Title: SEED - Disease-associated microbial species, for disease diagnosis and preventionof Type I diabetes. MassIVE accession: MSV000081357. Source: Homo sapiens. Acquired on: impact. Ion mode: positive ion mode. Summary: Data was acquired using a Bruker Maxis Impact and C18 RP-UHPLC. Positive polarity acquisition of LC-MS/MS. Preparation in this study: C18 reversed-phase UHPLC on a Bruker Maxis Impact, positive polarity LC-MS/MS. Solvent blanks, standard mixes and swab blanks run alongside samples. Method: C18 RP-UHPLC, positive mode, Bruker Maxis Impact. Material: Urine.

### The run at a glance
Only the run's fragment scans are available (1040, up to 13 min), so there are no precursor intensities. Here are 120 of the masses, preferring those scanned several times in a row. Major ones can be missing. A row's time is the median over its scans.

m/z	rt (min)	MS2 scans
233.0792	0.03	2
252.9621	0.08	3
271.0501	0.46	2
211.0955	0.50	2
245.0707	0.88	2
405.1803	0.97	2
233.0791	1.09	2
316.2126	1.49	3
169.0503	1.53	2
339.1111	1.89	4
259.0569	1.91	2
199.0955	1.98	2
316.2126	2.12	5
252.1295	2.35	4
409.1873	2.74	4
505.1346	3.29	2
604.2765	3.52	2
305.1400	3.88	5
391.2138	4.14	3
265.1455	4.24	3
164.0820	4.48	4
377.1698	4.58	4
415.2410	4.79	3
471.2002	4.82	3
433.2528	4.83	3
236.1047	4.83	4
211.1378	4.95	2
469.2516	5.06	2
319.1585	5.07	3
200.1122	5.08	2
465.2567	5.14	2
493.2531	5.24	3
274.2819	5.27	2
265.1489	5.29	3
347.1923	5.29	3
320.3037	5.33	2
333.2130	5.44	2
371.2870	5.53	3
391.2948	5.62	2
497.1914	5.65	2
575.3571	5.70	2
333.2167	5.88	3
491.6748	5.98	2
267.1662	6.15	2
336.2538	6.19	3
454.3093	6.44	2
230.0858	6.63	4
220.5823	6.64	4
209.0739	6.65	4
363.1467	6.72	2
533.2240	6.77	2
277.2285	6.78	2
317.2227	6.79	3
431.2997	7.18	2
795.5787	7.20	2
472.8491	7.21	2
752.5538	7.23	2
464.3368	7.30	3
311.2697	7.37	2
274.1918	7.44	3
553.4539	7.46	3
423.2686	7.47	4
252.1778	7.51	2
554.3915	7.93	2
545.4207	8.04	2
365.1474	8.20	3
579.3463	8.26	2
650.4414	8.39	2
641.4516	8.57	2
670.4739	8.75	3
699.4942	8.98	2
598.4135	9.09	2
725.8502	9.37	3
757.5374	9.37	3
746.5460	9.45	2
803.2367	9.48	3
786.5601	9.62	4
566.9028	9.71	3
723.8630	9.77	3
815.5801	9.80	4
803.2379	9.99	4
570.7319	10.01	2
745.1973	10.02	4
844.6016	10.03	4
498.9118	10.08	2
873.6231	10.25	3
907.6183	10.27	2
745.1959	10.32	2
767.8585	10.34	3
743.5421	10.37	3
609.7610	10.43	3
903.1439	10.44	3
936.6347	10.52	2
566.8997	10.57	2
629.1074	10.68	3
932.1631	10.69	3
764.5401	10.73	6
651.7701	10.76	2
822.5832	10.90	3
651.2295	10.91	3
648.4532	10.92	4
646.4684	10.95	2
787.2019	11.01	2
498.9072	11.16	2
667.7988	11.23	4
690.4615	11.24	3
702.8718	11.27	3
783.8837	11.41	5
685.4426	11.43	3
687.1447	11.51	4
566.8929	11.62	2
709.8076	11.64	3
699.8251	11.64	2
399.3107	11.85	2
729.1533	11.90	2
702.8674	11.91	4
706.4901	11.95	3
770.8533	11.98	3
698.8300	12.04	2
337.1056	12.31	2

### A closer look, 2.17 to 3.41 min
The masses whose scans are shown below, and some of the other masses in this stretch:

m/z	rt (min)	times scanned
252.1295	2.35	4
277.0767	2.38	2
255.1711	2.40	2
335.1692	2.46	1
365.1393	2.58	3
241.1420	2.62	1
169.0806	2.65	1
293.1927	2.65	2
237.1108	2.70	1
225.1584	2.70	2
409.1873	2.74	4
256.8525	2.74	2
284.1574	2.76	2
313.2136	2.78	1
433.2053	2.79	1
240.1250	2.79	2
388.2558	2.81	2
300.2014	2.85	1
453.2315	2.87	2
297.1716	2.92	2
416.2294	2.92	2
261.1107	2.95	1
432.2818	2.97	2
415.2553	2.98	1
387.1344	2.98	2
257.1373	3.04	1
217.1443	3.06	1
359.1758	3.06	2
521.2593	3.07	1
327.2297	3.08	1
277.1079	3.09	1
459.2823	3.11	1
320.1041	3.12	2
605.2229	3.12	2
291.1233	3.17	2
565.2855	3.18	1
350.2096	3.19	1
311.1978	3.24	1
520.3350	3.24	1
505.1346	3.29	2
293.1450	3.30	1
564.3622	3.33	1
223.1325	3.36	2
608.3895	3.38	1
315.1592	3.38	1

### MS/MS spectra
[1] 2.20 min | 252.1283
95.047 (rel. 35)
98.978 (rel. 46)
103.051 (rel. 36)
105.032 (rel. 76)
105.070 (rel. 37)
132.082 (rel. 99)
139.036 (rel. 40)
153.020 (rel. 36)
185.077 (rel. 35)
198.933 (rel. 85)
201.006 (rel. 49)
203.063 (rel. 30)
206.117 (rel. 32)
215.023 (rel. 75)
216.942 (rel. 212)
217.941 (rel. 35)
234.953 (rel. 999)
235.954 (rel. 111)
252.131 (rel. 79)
Ion formula probably C12H20NaO4+. The selected precursor is its M+1 isotope peak.

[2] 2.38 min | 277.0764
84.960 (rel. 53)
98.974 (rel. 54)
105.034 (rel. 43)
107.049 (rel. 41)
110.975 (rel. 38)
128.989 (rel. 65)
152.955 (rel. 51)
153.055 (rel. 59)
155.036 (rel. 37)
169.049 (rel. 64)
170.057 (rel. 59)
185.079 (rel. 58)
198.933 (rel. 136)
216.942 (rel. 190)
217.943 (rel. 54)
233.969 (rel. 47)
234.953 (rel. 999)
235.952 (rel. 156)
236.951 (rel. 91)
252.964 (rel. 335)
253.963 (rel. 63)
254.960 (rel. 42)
Ion formula probably C12H13N4O2S+. A better scan would help confirm this. Some main peaks are unassigned, so the spectrum may be mixed.

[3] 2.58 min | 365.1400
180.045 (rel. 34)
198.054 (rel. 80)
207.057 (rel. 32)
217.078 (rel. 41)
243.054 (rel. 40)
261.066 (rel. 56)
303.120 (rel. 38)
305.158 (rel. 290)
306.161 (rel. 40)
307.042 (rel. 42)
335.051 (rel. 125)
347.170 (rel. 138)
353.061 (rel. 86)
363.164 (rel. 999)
Ion formula probably C20H22NaO5+. Another ion of the same compound would help confirm this. Some main peaks are unassigned, so the spectrum may be mixed.

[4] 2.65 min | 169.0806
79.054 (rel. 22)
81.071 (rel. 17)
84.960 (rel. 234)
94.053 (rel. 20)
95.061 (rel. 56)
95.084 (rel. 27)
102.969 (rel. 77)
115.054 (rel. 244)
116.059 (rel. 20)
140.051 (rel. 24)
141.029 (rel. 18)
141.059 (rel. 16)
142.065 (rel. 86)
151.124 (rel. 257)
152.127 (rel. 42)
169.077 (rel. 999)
Fragments with one fitting formula: 95.061 C5H7N2+, 81.071 C6H9+.

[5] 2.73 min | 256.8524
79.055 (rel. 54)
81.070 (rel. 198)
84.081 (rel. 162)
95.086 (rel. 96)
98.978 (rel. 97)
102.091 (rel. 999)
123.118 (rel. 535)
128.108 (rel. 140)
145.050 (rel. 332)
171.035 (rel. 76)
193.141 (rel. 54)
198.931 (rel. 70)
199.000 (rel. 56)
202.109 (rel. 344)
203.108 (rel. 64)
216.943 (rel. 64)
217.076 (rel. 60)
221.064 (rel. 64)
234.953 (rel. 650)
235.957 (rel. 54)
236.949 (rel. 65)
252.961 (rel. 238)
Not annotated.

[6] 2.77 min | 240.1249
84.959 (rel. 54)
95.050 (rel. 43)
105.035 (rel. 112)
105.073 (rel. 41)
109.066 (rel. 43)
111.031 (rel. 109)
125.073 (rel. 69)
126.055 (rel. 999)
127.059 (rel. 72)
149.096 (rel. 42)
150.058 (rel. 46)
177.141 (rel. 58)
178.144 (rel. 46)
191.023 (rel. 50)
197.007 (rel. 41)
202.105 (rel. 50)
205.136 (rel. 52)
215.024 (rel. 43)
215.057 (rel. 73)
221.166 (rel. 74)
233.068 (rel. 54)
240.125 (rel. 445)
Ion formula probably C12H18NO4+. A better scan would help confirm this.
Peak assignments: 240.125 precursor; 202.105 C9H16NO4+; 149.096 C10H13O+; 126.055 C6H8NO2+; 109.066 C7H9O+; 105.035 C7H5O+; 95.050 C6H7O+

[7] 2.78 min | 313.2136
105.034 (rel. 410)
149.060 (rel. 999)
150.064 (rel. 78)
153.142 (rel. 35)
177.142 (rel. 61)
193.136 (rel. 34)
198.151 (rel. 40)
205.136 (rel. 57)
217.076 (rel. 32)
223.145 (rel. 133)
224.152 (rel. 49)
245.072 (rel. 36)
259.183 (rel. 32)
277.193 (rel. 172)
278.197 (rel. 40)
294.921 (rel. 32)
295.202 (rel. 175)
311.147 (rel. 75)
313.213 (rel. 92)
Ion formula probably C16H29N2O4+.
Structure candidates for C16H28N2O4 [M+H]+, most likely first: 3-[3,5,6-tris(3-hydroxypropyl)pyrazin-2-yl]propan-1-ol, OCCCc1nc(CCCO)c(CCCO)nc1CCCO (0.24); 2-[5-(3,4-dihydroxyhexan-2-yl)pyrazin-2-yl]hexane-3,4-diol, CCC(O)C(O)C(C)c1cnc(C(C)C(O)C(O)CC)cn1 (0.16); 3-[3,5,6-tris(3-hydroxypropyl)pyridazin-4-yl]propan-1-ol, OCCCc1nnc(CCCO)c(CCCO)c1CCCO (0.05); 1-[3,5,6-tris(1-hydroxypropyl)pyridazin-4-yl]propan-1-ol, CCC(O)c1nnc(C(O)CC)c(C(O)CC)c1C(O)CC (0.05); none of these (0.50)
Peak assignments: 313.213 precursor; 295.202 C16H27N2O3+; 277.193 C16H25N2O2+; 223.145 C12H19N2O2+; 149.060 C9H9O2+; 105.034 C7H5O+

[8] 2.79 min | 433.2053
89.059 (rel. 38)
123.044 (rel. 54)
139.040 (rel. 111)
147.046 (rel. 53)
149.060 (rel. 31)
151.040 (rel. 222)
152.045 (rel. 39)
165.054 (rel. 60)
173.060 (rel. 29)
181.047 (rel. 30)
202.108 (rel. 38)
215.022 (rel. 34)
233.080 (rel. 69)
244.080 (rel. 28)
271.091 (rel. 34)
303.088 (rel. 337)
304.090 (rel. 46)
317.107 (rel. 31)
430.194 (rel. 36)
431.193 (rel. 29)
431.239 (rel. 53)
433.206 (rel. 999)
Ion formula C18H34NaO10+; adduct and structure open. Another ion of the same compound would help confirm this.

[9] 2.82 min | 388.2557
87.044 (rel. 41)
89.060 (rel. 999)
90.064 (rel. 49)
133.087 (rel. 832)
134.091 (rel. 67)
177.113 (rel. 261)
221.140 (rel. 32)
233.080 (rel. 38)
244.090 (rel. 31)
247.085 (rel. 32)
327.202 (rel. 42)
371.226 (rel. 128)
Likely Octaethylene glycol, OCCOCCOCCOCCOCCOCCOCCOCCO (C16H34O9, [M+NH4]+). Likely class: Organooxygen compounds.
Structure candidates for C16H34O9 [M+NH4]+, most likely first: Octaethylene glycol, OCCOCCOCCOCCOCCOCCOCCOCCO (0.87); none of these (0.13)
Peak assignments: 371.226 C16H35O9+; 327.202 C14H31O8+; 177.113 C8H17O4+; 133.087 C6H13O3+; 89.060 C4H9O2+; 87.044 C4H7O2+

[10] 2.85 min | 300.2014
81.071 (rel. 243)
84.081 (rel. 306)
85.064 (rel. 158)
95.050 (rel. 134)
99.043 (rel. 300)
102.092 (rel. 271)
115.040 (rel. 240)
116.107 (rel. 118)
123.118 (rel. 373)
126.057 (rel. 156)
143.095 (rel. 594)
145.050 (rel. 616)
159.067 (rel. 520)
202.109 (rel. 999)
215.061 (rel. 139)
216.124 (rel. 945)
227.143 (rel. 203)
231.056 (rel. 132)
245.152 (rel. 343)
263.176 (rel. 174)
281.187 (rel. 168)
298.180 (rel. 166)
Fragments with one fitting formula: 123.118 C9H15+, 84.081 C5H10N+, 81.071 C6H9+. Often a marker: 84.081 (lysine or pipecolate immonium); isomers are possible.

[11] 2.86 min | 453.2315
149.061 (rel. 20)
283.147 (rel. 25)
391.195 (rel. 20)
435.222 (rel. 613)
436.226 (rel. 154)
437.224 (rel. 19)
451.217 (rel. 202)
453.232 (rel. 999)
Tentative formulas, best first: C25H30FN4O3+, score 0.15. Mass differences fit H2O to 435.222.

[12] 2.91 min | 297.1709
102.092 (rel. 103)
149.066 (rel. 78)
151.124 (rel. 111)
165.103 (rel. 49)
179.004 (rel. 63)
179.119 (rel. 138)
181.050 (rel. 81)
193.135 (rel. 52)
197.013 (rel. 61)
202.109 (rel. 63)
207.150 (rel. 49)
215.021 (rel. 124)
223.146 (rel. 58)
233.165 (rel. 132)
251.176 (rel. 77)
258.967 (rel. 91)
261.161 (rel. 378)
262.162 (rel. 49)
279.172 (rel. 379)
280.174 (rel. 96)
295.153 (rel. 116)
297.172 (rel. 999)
Fragments with one fitting formula: 151.124 C9H15N2+.

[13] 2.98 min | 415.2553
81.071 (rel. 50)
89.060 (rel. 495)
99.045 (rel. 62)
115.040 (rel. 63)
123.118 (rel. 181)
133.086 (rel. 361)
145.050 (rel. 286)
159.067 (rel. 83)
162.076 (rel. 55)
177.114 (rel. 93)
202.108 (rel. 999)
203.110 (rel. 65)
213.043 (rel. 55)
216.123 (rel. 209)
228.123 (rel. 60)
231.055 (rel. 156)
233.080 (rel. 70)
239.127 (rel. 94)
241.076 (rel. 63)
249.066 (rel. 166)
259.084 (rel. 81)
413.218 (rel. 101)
Ion formula probably C18H39O10+. Some main peaks are unassigned, so the spectrum may be mixed.

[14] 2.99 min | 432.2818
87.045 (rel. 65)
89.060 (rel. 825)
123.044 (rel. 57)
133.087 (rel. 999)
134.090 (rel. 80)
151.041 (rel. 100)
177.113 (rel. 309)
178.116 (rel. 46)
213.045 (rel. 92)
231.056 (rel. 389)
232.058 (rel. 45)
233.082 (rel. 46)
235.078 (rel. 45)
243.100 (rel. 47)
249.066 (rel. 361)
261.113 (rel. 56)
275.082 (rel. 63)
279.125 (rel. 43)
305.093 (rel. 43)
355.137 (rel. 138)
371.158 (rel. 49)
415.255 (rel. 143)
Likely Nonaethylene glycol, OCCOCCOCCOCCOCCOCCOCCOCCOCCO (C18H38O10, [M+NH4]+). Likely class: Organooxygen compounds.
Structure candidates for C18H38O10 [M+NH4]+, most likely first: Nonaethylene glycol, OCCOCCOCCOCCOCCOCCOCCOCCOCCO (0.85); none of these (0.15)
Peak assignments: 415.255 C18H39O10+; 177.113 C8H17O4+; 151.041 C8H7O3+; 133.087 C6H13O3+; 123.044 C7H7O2+; 89.060 C4H9O2+; 87.045 C4H7O2+

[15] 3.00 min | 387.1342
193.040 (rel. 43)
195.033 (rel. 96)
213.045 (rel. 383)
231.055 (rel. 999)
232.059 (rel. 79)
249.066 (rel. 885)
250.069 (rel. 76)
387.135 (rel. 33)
Tentative formulas, best first: C20H20FN2O5+, score 0.08.

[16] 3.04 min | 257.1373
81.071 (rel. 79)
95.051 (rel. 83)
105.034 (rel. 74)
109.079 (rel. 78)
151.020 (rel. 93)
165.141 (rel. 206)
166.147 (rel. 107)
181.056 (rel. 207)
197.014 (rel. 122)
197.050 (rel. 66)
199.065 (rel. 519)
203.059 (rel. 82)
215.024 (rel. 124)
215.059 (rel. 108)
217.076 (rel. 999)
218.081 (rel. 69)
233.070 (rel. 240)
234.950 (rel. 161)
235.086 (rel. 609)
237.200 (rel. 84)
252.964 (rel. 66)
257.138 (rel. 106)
Fragments with one fitting formula: 165.141 C10H17N2+, 81.071 C6H9+.

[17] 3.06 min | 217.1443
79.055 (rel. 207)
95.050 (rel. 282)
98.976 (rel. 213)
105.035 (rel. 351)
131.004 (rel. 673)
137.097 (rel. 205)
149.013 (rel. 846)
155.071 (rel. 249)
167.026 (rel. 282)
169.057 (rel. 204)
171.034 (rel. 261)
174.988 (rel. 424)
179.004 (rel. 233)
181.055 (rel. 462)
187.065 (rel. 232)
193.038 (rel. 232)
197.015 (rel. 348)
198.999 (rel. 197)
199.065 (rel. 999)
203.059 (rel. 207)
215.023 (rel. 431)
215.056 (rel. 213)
Ion formula probably C11H21O4+. Some main peaks are unassigned, so the spectrum may be mixed.

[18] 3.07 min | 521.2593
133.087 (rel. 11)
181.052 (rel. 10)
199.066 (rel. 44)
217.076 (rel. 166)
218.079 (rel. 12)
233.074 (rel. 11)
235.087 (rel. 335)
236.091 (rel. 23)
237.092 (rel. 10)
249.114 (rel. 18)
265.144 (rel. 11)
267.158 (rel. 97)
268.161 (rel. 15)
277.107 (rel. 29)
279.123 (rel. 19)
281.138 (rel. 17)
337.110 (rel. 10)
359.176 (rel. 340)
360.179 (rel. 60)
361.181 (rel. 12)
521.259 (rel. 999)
Ion formula C22H42NaO12+; adduct and structure open. Another ion of the same compound would help confirm this.

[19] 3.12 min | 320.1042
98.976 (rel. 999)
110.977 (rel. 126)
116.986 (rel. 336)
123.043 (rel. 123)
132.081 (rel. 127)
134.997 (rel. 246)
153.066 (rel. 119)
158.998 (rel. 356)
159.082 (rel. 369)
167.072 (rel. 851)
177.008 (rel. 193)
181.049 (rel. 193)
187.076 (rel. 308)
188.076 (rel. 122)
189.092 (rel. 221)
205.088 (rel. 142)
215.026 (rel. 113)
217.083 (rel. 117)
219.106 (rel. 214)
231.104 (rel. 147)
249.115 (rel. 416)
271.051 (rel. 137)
Tentative formulas, best first: C10H23KN3O4S+, score 0.10. Fragments with one fitting formula: 132.081 C9H10N+.

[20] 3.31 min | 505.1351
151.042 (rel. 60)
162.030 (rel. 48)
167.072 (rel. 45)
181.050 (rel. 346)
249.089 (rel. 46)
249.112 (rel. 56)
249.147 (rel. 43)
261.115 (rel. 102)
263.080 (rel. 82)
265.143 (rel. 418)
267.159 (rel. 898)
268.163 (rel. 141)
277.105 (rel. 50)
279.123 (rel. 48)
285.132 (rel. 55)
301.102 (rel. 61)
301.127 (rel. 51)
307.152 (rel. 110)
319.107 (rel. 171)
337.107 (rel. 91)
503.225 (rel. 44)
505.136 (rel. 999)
Ion formula probably C22H26NaO12+. A better scan would help confirm this.
Structure candidates for C22H26O12 [M+Na]+, most likely first: 4-Hydroxy-2-methoxyphenol 1-O-(6-O-syringoyl)glucoside, COc1cc(O)ccc1OC1OC(COC(=O)c2cc(OC)c(O)c(OC)c2)C(O)C(O)C1O (0.07); COc1cc(OC2OC(COC(=O)c3cc(OC)c(O)c(OC)c3)C(O)C(O)C2O)ccc1O (0.06); none of these (0.87)
Peak assignments: 505.136 precursor; 301.102 C15H18NaO5+; 261.115 C15H17O4+; 181.050 C9H9O4+; 167.072 C9H11O3+

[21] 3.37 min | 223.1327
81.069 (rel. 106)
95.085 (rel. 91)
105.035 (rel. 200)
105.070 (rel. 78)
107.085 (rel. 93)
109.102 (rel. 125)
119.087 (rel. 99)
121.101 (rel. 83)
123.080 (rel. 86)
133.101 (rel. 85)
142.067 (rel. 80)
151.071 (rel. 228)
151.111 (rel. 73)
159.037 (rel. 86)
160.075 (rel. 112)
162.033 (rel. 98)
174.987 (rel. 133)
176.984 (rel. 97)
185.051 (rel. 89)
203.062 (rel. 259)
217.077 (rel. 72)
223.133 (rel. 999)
Ion formula probably C13H19O3+. A better scan would help confirm this.

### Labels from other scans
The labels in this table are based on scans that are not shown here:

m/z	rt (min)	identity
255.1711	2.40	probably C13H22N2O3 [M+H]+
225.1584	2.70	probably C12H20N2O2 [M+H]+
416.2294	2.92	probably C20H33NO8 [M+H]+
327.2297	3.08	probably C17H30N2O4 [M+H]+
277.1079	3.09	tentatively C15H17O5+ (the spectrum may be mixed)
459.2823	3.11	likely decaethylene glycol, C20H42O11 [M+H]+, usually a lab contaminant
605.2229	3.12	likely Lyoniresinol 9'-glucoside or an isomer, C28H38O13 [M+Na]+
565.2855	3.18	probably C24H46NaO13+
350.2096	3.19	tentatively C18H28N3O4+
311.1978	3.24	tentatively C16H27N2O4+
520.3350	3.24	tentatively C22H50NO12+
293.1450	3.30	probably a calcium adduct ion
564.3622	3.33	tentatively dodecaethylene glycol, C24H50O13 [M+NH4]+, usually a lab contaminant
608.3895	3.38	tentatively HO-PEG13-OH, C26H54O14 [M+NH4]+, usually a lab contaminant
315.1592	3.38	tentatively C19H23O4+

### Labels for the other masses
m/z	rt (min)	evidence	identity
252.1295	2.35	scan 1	perhaps an isotope peak of C12H20NaO4+
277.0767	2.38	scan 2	tentatively C12H13N4O2S+ (the spectrum may be mixed)
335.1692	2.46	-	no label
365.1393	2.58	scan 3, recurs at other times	tentatively C20H22NaO5+ (the spectrum may be mixed) (perhaps background, or a peak's tail)
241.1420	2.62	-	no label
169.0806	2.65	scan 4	no label
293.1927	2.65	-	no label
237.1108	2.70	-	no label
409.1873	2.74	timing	probably [M+K]+ of the molecule that gives 388.2558 (likely Octaethylene glycol), usually a lab contaminant
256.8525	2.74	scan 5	no label
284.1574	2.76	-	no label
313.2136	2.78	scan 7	tentatively C16H29N2O4+
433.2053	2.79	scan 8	probably C18H34NaO10+
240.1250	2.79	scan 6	tentatively C12H18NO4+
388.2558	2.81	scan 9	likely Octaethylene glycol, C16H34O9 [M+NH4]+, usually a lab contaminant
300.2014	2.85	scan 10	no label
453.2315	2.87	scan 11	no label
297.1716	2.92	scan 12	no label
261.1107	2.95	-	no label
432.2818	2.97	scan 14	likely Nonaethylene glycol, C18H38O10 [M+NH4]+, usually a lab contaminant
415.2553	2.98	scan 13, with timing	probably [M+H]+ of the molecule that gives 432.2818 (likely Nonaethylene glycol), usually a lab contaminant
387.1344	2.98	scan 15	no label
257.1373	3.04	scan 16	no label
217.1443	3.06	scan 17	tentatively C11H21O4+ (the spectrum may be mixed)
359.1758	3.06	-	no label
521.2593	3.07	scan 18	probably C22H42NaO12+
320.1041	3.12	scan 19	no label
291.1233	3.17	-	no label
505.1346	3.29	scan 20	tentatively C22H26NaO12+
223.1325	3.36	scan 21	tentatively C13H19O3+

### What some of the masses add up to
- At 2.81 min, 2 masses probably come from one molecule, likely Octaethylene glycol (C16H34O9), usually a lab contaminant: 388.2558 [M+NH4]+ and 409.1873 [M+K]+.
- At 2.97 min, 2 masses probably come from one molecule, likely Nonaethylene glycol (C18H38O10), usually a lab contaminant: 432.2818 [M+NH4]+ and 415.2553 [M+H]+.